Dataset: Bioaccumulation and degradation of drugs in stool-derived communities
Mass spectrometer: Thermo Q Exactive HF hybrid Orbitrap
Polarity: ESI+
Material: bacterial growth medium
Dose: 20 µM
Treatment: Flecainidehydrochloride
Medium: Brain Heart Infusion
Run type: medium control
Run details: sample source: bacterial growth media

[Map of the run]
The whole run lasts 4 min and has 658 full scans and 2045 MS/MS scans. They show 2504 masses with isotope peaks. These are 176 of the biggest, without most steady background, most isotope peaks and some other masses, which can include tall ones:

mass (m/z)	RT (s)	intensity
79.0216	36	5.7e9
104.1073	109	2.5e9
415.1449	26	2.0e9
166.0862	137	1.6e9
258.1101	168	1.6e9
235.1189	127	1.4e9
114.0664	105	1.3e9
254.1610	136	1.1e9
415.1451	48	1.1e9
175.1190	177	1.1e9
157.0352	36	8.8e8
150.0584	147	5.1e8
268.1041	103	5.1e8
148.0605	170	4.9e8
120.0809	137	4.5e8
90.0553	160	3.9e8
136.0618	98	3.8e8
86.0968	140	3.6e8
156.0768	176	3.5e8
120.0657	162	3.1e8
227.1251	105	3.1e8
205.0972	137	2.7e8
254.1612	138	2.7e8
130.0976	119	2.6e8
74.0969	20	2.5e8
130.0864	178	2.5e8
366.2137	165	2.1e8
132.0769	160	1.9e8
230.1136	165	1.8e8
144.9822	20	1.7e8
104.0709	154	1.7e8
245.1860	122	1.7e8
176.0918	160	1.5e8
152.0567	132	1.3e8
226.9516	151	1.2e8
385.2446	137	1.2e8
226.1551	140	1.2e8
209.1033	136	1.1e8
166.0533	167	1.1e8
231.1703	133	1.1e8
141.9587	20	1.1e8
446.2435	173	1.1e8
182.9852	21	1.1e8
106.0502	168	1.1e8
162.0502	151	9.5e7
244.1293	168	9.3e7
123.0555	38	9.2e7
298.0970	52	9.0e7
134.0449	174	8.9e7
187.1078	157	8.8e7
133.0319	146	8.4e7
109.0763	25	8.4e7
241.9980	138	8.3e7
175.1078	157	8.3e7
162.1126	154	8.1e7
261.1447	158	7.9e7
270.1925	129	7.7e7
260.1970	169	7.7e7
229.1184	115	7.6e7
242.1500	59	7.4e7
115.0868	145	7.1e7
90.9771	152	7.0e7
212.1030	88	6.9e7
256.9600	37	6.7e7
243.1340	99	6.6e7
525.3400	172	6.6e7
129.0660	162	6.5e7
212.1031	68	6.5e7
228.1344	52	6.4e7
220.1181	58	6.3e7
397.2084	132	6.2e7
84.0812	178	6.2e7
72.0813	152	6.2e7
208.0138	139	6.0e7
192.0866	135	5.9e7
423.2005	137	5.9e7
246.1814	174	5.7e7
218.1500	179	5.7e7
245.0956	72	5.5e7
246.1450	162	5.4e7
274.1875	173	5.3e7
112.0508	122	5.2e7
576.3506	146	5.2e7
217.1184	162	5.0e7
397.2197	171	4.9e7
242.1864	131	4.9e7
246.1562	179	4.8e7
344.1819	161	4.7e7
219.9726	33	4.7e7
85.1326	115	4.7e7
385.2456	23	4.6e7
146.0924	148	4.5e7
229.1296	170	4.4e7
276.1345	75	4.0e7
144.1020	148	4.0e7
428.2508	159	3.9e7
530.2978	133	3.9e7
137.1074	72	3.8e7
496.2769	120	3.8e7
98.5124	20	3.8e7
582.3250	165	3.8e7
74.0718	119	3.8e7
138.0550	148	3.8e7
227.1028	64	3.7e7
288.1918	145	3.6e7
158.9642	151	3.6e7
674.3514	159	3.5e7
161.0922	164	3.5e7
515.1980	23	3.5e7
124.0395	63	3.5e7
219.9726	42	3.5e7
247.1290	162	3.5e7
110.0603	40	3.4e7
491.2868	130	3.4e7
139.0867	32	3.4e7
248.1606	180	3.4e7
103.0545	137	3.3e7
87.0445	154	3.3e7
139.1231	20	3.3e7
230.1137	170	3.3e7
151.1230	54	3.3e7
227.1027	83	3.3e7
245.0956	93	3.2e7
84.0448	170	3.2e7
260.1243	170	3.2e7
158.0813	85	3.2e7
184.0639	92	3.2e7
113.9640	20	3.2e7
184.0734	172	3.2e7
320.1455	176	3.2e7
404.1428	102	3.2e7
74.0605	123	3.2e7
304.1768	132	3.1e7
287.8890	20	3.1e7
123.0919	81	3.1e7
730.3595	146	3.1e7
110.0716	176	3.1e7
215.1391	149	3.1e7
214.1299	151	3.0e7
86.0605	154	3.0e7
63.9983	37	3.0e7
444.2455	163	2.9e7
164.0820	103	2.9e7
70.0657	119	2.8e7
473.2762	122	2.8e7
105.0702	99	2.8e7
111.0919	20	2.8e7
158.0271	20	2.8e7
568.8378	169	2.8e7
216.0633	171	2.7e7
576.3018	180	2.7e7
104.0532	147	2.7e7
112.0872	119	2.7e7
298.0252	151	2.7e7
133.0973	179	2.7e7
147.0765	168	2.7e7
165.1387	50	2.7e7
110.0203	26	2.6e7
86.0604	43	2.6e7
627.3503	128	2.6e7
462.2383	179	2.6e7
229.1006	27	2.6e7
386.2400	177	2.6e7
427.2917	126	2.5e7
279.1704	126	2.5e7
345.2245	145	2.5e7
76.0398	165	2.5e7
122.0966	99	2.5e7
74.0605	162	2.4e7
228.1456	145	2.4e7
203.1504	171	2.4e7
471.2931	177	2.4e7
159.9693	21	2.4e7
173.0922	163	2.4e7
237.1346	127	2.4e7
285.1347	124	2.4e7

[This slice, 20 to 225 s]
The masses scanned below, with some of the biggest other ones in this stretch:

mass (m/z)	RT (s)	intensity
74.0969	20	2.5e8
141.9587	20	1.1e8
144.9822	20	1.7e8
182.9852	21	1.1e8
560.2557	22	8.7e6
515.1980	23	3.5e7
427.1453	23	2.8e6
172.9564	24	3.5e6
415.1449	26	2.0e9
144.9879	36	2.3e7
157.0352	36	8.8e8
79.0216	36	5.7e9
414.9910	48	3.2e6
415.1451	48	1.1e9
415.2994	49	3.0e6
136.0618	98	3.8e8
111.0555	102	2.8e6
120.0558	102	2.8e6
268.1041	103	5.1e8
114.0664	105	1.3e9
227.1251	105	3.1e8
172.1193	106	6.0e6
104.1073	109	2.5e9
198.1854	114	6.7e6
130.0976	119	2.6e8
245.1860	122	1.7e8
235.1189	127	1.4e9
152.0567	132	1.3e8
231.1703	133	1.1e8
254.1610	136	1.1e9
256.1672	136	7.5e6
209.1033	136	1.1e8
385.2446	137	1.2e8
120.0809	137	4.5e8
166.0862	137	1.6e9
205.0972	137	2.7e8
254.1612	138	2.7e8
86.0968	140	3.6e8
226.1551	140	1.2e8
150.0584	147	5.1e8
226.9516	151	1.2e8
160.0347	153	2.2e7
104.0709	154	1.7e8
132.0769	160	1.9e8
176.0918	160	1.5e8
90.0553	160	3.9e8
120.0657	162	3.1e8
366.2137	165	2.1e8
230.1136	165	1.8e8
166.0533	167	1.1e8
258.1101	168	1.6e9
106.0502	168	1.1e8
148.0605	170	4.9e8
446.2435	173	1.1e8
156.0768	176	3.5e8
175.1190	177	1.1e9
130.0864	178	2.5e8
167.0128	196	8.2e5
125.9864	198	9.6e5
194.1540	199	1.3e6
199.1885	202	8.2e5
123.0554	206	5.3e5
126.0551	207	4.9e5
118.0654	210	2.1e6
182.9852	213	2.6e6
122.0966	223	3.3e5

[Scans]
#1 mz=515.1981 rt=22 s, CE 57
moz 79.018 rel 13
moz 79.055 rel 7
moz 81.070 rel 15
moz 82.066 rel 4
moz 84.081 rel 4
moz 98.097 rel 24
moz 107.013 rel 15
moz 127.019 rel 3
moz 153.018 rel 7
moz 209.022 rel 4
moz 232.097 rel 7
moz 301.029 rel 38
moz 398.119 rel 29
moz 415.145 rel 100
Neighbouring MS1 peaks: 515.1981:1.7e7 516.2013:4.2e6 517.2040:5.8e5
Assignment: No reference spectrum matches. Tentative formulas, best first: C28H30F3N2O2S+, score 0.70. Assuming C28H30F3N2O2S+: assigned product ions: 415.145 C23H22F3N2S+, 398.119 C23H19F3NS+, 301.029 C17H8F3S+, 232.097 C11H16F2NS+, 153.018 C5H7F2OS+, 98.097 C6H12N+, 82.066 C5H8N+, 81.070 C6H9+.

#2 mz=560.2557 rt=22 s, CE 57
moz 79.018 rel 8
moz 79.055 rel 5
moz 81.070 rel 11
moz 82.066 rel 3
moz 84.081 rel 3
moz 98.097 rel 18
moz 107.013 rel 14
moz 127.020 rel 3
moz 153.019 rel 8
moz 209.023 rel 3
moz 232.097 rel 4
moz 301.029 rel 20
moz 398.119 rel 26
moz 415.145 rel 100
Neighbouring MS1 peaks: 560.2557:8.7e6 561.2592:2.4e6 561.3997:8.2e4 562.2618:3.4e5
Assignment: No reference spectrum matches. No formula scored well. By mass alone: 98.097 C6H12N+, 81.070 C6H9+, 79.055 C6H7+, 79.018 C5H3O+.

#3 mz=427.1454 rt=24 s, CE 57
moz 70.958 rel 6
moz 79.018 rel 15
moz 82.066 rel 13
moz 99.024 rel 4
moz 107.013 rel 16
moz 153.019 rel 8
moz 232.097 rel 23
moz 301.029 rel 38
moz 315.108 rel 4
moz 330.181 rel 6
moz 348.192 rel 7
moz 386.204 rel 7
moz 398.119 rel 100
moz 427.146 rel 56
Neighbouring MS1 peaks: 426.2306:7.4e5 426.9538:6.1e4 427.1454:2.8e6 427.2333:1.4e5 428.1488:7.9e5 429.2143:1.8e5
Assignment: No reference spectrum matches. No formula scored well. By mass alone: 82.066 C5H8N+, 79.018 C5H3O+.

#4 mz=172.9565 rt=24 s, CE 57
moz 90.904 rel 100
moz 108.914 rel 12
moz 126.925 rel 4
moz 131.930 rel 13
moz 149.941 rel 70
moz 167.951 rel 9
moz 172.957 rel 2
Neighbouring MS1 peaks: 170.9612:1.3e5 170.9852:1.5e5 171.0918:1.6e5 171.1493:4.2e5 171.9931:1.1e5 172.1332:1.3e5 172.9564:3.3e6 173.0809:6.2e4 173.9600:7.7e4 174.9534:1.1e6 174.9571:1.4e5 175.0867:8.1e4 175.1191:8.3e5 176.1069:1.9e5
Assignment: Reads as inorganic or metal-containing ion. Confidence 0.80.

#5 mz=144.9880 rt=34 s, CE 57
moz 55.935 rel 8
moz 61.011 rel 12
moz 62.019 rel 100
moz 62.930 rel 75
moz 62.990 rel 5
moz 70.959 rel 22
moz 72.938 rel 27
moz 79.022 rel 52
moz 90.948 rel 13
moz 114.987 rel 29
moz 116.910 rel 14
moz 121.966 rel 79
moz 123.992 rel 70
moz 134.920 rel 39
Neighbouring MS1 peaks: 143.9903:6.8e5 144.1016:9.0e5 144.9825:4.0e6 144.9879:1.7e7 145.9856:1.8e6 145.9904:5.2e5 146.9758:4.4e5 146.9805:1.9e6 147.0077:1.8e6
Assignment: Reads as inorganic or metal-containing ion. Confidence 0.80.

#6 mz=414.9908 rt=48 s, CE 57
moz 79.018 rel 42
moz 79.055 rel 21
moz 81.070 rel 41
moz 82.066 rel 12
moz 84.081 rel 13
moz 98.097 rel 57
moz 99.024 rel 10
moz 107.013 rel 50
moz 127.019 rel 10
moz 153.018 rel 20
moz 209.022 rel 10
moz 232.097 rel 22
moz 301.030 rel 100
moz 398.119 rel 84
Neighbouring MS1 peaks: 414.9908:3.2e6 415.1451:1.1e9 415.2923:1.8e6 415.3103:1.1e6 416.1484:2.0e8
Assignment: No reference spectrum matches. No formula scored well. By mass alone: 98.097 C6H12N+, 84.081 C5H10N+, 82.066 C5H8N+, 81.070 C6H9+, 79.055 C6H7+, 79.018 C5H3O+. The spectrum may be mixed.

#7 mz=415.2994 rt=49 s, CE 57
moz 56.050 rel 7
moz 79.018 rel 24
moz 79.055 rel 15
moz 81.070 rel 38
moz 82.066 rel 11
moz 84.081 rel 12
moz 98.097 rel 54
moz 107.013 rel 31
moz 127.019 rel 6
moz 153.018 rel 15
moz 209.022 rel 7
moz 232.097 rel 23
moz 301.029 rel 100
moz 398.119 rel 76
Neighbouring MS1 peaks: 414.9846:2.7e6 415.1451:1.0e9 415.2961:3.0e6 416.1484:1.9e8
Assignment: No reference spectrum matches. No formula scored well. By mass alone: 153.018 C7H5O4+, 98.097 C6H12N+, 84.081 C5H10N+, 82.066 C5H8N+, 81.070 C6H9+, 79.055 C6H7+, 79.018 C5H3O+, 56.050 C3H6N+. The spectrum may be mixed.

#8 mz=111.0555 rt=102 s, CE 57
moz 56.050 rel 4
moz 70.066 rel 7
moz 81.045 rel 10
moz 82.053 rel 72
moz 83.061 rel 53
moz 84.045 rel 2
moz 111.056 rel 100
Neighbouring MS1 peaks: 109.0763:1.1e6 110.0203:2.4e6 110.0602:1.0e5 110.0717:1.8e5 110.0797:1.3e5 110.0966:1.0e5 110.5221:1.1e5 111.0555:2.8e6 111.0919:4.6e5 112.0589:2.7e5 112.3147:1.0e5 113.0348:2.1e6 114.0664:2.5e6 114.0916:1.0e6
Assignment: [M+H]+ of C5H6N2O, probably Imidazole-4-acetaldehyde, O=CCc1c[nH]cn1. Confidence 0.82.
Assigned peaks:
- m/z 111.056 C5H7N2O+ (precursor)
- m/z 83.061 C4H7N2+ (CO lost)
- m/z 81.045 C4H5N2+ (CH2O lost)
- m/z 56.050 C3H6N+ (C2HNO lost)
Ranked candidates for C5H6N2O [M+H]+:
- Imidazole-4-acetaldehyde, O=CCc1c[nH]cn1: 82%
- none of these: 18%

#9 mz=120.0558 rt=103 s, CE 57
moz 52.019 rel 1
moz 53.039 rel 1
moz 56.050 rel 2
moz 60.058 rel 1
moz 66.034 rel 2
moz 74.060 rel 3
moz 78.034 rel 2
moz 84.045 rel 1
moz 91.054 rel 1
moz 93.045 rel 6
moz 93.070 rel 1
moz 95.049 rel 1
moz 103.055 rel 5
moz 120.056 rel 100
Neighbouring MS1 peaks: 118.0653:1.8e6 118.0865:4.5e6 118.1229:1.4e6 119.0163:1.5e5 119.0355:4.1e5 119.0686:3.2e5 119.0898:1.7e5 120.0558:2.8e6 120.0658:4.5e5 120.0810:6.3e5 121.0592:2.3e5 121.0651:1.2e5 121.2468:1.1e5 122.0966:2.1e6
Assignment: Ion C6H6N3+, likely [M+H]+ of C6H5N3; structure open.

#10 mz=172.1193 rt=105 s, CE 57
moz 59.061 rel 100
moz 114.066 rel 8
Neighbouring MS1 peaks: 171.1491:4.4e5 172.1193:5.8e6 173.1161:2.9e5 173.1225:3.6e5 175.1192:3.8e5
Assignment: Best ion formula, uncertain: C6H14N5O+. Confidence 0.57.
Assigned peaks:
- m/z 114.066 C4H8N3O+ (C2H6N2 lost)
- m/z 59.061 C2H7N2+

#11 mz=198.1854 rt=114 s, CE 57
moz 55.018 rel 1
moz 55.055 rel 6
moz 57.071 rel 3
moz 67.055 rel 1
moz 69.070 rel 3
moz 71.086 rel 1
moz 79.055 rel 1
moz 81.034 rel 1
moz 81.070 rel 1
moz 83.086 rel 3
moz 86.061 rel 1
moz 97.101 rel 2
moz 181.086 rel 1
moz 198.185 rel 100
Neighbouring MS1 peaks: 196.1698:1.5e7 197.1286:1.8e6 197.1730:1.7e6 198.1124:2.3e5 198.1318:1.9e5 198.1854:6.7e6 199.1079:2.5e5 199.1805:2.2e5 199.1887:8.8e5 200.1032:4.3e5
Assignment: [M+H]+ of C12H23NO; best candidate, uncertain: Azacyclotridecan-2-one, O=C1CCCCCCCCCCCN1. Confidence 0.61.
Assigned peaks:
- m/z 198.185 C12H24NO+ (precursor)
- m/z 97.101 C7H13+
- m/z 86.061 C4H8NO+
- m/z 83.086 C6H11+
- m/z 81.070 C6H9+
- m/z 81.034 C5H5O+
- m/z 79.055 C6H7+
- m/z 71.086 C5H11+
- m/z 69.070 C5H9+
- m/z 67.055 C5H7+
- m/z 57.071 C4H9+
- m/z 55.055 C4H7+
- m/z 55.018 C3H3O+
Ranked candidates for C12H23NO [M+H]+:
- Azacyclotridecan-2-one, O=C1CCCCCCCCCCCN1: 61%
- none of these: 39%

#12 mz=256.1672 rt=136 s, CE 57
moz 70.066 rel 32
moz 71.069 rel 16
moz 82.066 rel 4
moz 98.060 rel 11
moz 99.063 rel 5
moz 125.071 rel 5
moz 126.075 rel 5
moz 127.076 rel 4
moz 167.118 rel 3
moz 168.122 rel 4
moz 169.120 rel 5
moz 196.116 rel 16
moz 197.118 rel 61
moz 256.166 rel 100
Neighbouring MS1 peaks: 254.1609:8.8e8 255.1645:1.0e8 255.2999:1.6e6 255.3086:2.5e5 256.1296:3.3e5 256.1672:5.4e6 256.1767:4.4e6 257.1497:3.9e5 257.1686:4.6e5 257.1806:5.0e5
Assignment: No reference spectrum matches. Tentative formulas, best first: C10H27NO4P+, score 0.59. Assuming C10H27NO4P+: assigned product ions: 98.060 C5H8NO+, 82.066 C5H8N+, 70.066 C4H8N+.

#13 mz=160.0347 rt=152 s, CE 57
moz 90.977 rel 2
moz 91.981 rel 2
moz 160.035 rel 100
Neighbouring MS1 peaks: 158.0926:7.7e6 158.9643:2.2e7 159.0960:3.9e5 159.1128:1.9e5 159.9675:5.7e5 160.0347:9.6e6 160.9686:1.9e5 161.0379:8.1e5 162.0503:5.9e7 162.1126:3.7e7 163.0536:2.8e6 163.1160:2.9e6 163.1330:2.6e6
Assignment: Reads as inorganic or metal-containing ion. This scan alone may not settle the call. Confidence 0.78.

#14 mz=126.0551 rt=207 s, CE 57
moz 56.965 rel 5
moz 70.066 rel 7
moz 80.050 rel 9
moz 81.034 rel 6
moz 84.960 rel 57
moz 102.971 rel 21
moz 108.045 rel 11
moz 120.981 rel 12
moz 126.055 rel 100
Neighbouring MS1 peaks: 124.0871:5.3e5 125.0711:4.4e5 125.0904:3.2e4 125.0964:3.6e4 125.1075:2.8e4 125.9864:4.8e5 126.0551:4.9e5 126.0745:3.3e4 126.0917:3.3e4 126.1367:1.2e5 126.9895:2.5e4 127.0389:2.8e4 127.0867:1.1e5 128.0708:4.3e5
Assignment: Ion formula C6H8NO2+; adduct and structure open. The spectrum may be mixed.

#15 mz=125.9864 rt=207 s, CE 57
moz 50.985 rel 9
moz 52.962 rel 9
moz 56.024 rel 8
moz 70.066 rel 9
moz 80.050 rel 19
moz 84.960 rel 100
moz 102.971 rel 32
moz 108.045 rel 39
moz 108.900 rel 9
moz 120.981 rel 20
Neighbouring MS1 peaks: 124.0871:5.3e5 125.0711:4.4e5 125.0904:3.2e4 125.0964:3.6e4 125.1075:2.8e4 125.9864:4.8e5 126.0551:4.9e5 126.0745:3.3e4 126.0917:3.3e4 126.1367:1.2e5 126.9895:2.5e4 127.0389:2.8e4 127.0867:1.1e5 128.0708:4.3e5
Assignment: Probably not a sample metabolite as such: calcium adduct ion, CaC3H4NO2+. Confidence 0.65. The spectrum may be mixed.

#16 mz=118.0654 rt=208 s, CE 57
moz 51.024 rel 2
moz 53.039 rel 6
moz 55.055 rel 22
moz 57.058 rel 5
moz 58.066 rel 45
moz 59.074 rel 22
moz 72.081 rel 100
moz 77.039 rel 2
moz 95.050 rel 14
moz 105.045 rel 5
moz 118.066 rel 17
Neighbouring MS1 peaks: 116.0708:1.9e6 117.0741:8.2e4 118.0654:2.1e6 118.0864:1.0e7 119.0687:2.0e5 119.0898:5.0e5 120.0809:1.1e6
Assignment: Ion formula C8H8N+; adduct and structure open. The spectrum may be mixed.

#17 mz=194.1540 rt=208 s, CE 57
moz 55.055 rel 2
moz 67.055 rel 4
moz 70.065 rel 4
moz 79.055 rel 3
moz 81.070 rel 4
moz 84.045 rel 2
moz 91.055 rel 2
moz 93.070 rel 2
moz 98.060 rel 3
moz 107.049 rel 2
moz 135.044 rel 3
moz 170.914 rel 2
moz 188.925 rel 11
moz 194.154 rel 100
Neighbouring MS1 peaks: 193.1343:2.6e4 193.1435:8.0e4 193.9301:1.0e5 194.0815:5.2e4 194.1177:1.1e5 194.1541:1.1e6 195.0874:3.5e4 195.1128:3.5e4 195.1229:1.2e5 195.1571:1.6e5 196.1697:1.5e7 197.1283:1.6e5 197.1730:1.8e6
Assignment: Ion formula C12H20NO+; adduct and structure open. Confidence 0.99.
Assigned peaks:
- m/z 194.154 C12H20NO+ (precursor)
- m/z 107.049 C7H7O+ (C5H13N lost)
- m/z 98.060 C5H8NO+ (C7H12 lost)
- m/z 93.070 C7H9+
- m/z 91.055 C7H7+
- m/z 84.045 C4H6NO+
- m/z 81.070 C6H9+
- m/z 79.055 C6H7+
- m/z 70.065 C4H8N+
- m/z 67.055 C5H7+
- m/z 55.055 C4H7+

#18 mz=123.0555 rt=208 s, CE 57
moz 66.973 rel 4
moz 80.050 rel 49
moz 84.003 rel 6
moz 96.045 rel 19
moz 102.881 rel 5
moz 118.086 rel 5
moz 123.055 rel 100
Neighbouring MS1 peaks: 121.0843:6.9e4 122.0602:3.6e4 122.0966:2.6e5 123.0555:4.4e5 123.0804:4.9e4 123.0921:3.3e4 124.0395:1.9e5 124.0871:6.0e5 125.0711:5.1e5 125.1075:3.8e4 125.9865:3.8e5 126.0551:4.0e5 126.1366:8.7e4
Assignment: [M+H]+ of C6H6N2O; best candidate, uncertain: Nicotinamide, NC(=O)c1cccnc1. Confidence 0.56.
Assigned peaks:
- m/z 123.055 C6H7N2O+ (precursor)
- m/z 96.045 C5H6NO+ (HCN lost)
- m/z 80.050 C5H6N+ (HNCO lost)
Ranked candidates for C6H6N2O [M+H]+:
- Nicotinamide, NC(=O)c1cccnc1: 56%
- Isonicotinamide, NC(=O)c1ccncc1: 39%
- none of these: 5%

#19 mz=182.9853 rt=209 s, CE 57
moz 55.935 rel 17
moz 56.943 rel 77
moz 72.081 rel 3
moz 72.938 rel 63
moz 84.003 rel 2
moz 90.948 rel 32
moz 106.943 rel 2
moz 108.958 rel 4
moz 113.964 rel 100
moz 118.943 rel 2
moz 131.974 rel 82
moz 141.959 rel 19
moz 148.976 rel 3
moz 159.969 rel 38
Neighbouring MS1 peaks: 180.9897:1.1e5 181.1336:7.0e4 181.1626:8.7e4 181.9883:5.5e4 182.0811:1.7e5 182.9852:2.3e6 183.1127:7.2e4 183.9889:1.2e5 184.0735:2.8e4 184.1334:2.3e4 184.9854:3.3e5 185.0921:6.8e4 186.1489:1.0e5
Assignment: Reads as inorganic or metal-containing ion. Confidence 0.80.

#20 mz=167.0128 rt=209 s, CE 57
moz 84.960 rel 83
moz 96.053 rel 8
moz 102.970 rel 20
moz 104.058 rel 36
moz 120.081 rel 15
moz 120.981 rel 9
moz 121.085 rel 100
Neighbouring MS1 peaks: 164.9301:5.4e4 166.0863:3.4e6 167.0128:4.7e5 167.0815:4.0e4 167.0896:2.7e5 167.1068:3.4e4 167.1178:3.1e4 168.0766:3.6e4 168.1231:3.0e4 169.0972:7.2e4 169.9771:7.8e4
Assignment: Reads as inorganic or metal-containing ion. This scan alone may not settle the call. Confidence 0.78.

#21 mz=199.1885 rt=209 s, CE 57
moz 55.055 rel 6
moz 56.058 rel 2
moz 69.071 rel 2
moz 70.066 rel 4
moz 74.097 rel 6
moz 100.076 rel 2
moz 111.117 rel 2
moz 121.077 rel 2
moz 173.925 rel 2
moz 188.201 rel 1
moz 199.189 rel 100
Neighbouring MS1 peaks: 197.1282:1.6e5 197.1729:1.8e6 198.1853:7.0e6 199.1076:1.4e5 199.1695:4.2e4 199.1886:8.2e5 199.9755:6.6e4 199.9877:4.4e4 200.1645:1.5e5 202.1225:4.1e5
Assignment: [M+H]+ of C12H23NO; best candidate, uncertain: Azacyclotridecan-2-one, O=C1CCCCCCCCCCCN1. What was isolated is the M+1 isotope of that ion. Confidence 0.55.

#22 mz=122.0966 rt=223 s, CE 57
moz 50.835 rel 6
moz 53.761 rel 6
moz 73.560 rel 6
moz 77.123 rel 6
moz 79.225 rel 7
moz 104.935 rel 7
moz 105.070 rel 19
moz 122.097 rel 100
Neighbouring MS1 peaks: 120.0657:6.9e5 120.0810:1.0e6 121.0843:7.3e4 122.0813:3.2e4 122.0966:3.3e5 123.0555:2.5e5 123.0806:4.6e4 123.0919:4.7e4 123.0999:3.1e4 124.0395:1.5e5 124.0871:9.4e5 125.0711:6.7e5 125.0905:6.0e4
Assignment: Ion formula C8H12N+; adduct and structure open. This scan alone may not settle the call.

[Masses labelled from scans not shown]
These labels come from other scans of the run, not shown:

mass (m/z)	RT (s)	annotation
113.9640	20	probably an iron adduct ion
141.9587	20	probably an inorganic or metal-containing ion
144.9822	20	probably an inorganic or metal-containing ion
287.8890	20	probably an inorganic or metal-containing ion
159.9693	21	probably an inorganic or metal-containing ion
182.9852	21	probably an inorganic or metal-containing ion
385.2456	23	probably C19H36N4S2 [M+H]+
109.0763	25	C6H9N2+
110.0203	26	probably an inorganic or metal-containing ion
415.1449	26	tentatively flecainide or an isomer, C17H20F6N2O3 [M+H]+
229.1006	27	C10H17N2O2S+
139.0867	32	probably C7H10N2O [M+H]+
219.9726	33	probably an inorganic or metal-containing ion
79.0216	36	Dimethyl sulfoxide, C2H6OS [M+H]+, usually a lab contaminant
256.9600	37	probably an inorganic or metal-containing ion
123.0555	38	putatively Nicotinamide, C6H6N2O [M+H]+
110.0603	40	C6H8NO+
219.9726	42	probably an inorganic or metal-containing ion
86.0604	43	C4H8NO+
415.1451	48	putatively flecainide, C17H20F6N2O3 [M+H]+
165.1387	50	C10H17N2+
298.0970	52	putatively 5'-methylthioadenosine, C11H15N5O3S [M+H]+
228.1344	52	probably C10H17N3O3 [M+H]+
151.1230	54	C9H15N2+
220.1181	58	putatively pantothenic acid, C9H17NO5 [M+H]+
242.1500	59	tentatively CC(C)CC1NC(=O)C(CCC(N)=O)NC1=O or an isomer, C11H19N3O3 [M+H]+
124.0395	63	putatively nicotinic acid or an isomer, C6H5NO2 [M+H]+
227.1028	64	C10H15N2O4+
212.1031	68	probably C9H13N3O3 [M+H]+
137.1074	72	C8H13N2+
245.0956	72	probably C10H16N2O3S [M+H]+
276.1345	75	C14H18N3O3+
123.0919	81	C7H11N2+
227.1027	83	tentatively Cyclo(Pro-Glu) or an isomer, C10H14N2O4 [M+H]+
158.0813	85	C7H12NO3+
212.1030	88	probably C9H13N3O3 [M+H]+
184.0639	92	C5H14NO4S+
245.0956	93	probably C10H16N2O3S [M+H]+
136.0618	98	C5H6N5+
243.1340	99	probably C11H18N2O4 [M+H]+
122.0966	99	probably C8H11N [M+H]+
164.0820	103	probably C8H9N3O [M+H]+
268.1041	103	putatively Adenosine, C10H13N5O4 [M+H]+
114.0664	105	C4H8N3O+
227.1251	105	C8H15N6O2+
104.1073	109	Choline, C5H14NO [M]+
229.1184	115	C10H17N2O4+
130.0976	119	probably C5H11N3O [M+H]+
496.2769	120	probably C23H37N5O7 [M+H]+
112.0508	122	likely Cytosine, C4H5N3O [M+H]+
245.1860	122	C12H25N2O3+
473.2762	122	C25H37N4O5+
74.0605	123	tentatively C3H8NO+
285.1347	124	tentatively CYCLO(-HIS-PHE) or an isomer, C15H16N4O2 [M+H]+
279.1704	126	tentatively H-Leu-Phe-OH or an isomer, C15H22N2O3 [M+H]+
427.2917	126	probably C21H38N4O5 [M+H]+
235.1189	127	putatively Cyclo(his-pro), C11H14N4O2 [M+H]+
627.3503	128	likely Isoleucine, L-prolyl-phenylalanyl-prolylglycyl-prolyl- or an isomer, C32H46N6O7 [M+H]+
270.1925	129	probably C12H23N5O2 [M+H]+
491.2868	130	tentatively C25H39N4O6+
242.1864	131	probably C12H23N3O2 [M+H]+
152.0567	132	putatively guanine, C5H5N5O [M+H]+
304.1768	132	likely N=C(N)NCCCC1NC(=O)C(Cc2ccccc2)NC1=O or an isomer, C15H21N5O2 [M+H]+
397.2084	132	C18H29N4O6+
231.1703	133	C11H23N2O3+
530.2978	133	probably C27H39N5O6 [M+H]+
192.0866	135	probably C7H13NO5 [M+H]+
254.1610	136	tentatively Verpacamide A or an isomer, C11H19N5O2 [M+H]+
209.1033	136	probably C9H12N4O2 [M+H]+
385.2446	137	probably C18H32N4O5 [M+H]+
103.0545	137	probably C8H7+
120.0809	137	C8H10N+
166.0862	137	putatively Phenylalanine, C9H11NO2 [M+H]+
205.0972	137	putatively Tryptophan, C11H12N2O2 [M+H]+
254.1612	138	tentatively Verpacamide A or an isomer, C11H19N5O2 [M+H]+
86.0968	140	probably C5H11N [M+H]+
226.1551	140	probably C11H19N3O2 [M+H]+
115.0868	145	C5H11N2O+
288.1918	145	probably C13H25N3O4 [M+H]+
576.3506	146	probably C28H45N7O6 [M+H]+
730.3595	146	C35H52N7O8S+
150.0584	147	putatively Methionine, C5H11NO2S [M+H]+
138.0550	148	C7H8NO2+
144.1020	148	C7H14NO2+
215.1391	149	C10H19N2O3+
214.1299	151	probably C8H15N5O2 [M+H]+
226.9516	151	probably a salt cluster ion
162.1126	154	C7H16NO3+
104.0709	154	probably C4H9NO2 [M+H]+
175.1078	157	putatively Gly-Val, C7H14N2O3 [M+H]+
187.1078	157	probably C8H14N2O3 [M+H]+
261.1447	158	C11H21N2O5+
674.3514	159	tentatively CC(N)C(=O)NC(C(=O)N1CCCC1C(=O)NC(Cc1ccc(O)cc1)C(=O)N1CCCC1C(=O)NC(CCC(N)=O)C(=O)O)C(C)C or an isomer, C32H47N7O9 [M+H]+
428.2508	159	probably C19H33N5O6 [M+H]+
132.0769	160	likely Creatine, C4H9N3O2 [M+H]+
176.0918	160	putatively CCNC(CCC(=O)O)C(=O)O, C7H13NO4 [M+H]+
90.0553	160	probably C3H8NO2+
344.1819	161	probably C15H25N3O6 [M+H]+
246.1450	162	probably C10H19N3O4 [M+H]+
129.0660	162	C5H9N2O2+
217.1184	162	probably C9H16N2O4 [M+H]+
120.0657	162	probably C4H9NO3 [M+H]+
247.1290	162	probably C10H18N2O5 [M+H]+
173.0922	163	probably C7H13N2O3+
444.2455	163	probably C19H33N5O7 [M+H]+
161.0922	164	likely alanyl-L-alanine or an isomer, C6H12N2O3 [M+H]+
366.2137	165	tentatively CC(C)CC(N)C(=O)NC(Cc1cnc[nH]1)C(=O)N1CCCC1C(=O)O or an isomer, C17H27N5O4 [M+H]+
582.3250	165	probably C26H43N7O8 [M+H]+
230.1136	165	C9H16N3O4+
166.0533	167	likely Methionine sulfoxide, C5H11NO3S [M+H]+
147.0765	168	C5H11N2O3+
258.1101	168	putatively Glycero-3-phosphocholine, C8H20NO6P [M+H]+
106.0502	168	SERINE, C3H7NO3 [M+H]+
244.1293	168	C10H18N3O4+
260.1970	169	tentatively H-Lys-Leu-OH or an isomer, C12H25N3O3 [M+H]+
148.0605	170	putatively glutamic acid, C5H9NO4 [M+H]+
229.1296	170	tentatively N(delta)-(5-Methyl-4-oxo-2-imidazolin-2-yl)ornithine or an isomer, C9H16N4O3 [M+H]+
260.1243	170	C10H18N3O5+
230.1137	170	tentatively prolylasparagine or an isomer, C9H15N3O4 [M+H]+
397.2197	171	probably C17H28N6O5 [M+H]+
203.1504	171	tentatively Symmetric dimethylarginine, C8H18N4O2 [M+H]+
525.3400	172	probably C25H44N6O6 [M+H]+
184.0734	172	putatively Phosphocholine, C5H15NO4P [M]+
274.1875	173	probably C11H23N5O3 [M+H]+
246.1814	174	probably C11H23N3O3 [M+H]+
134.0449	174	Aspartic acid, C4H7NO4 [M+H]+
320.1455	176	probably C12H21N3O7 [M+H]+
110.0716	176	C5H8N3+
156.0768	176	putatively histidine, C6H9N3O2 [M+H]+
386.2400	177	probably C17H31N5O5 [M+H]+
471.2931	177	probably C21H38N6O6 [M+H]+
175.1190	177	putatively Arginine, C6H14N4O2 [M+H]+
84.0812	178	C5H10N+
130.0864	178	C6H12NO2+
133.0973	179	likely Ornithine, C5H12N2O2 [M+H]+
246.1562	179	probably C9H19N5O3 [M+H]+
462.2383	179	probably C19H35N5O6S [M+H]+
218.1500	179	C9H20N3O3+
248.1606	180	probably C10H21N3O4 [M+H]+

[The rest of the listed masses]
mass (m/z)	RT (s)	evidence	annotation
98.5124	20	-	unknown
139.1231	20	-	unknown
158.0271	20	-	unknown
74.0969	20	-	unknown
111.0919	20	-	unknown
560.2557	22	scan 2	unknown
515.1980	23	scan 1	unknown
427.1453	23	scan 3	unknown
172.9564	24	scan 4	probably an inorganic or metal-containing ion
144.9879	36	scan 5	probably an inorganic or metal-containing ion
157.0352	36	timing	probably [2M+H]+ of the molecule that gives 79.0216 (Dimethyl sulfoxide), usually a lab contaminant
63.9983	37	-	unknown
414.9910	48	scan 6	unknown
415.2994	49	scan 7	unknown
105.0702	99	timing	probably [M+H-NH3]+ of the molecule that gives 122.0966 (C8H11N)
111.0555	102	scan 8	likely Imidazole-4-acetaldehyde, C5H6N2O [M+H]+
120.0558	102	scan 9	probably C6H5N3 [M+H]+
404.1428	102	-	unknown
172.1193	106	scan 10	tentatively C6H14N5O+
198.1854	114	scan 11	tentatively Azacyclotridecan-2-one, C12H23NO [M+H]+, usually a lab contaminant
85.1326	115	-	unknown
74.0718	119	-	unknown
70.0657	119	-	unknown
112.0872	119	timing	probably [M+H-H2O]+ of the molecule that gives 130.0976 (C5H11N3O)
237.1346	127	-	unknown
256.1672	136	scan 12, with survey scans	probably an isotope peak of 254.1610
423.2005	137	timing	probably [M+K]+ of the molecule that gives 385.2446 (C18H32N4O5)
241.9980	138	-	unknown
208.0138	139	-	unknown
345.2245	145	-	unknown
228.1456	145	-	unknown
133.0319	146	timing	probably [M+H-NH3]+ of the molecule that gives 150.0584 (putatively Methionine)
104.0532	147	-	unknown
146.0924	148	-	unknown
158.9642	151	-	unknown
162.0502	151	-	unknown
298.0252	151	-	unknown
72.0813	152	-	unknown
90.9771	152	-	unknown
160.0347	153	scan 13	probably an inorganic or metal-containing ion
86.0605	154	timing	probably [M+H-H2O]+ of the molecule that gives 104.0709 (C4H9NO2)
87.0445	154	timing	probably [M+H-NH3]+ of the molecule that gives 104.0709 (C4H9NO2)
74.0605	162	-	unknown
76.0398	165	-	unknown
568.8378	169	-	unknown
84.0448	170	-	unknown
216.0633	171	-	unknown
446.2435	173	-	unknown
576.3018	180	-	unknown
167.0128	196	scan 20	probably an inorganic or metal-containing ion
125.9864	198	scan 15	probably a calcium adduct ion
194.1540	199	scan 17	C12H20NO+
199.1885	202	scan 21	perhaps an isotope peak of C12H24NO+
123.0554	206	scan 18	tentatively Nicotinamide, C6H6N2O [M+H]+
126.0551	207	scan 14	probably C6H8NO2+ (the spectrum may be mixed)
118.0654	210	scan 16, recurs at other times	probably C8H8N+ (the spectrum may be mixed) (perhaps background, or a peak's tail)
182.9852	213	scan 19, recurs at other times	probably an inorganic or metal-containing ion (perhaps background, or a peak's tail)
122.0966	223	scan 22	probably C8H12N+

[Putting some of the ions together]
- At 36 s, 2 masses probably come from one molecule, Dimethyl sulfoxide (C2H6OS), usually a lab contaminant: 79.0216 [M+H]+ and 157.0352 [2M+H]+.
- At 99 s, 2 masses probably come from one molecule, C8H11N: 122.0966 [M+H]+ and 105.0702 [M+H-NH3]+.
- At 119 s, 2 masses probably come from one molecule, C5H11N3O: 130.0976 [M+H]+ and 112.0872 [M+H-H2O]+.
- At 137 s, 2 masses probably come from one molecule, C18H32N4O5: 385.2446 [M+H]+ and 423.2005 [M+K]+.
- At 147 s, 2 masses probably come from one molecule, putatively Methionine (C5H11NO2S): 150.0584 [M+H]+ and 133.0319 [M+H-NH3]+.
- At 154 s, 3 masses probably come from one molecule, C4H9NO2: 104.0709 [M+H]+, 86.0605 [M+H-H2O]+ and 87.0445 [M+H-NH3]+.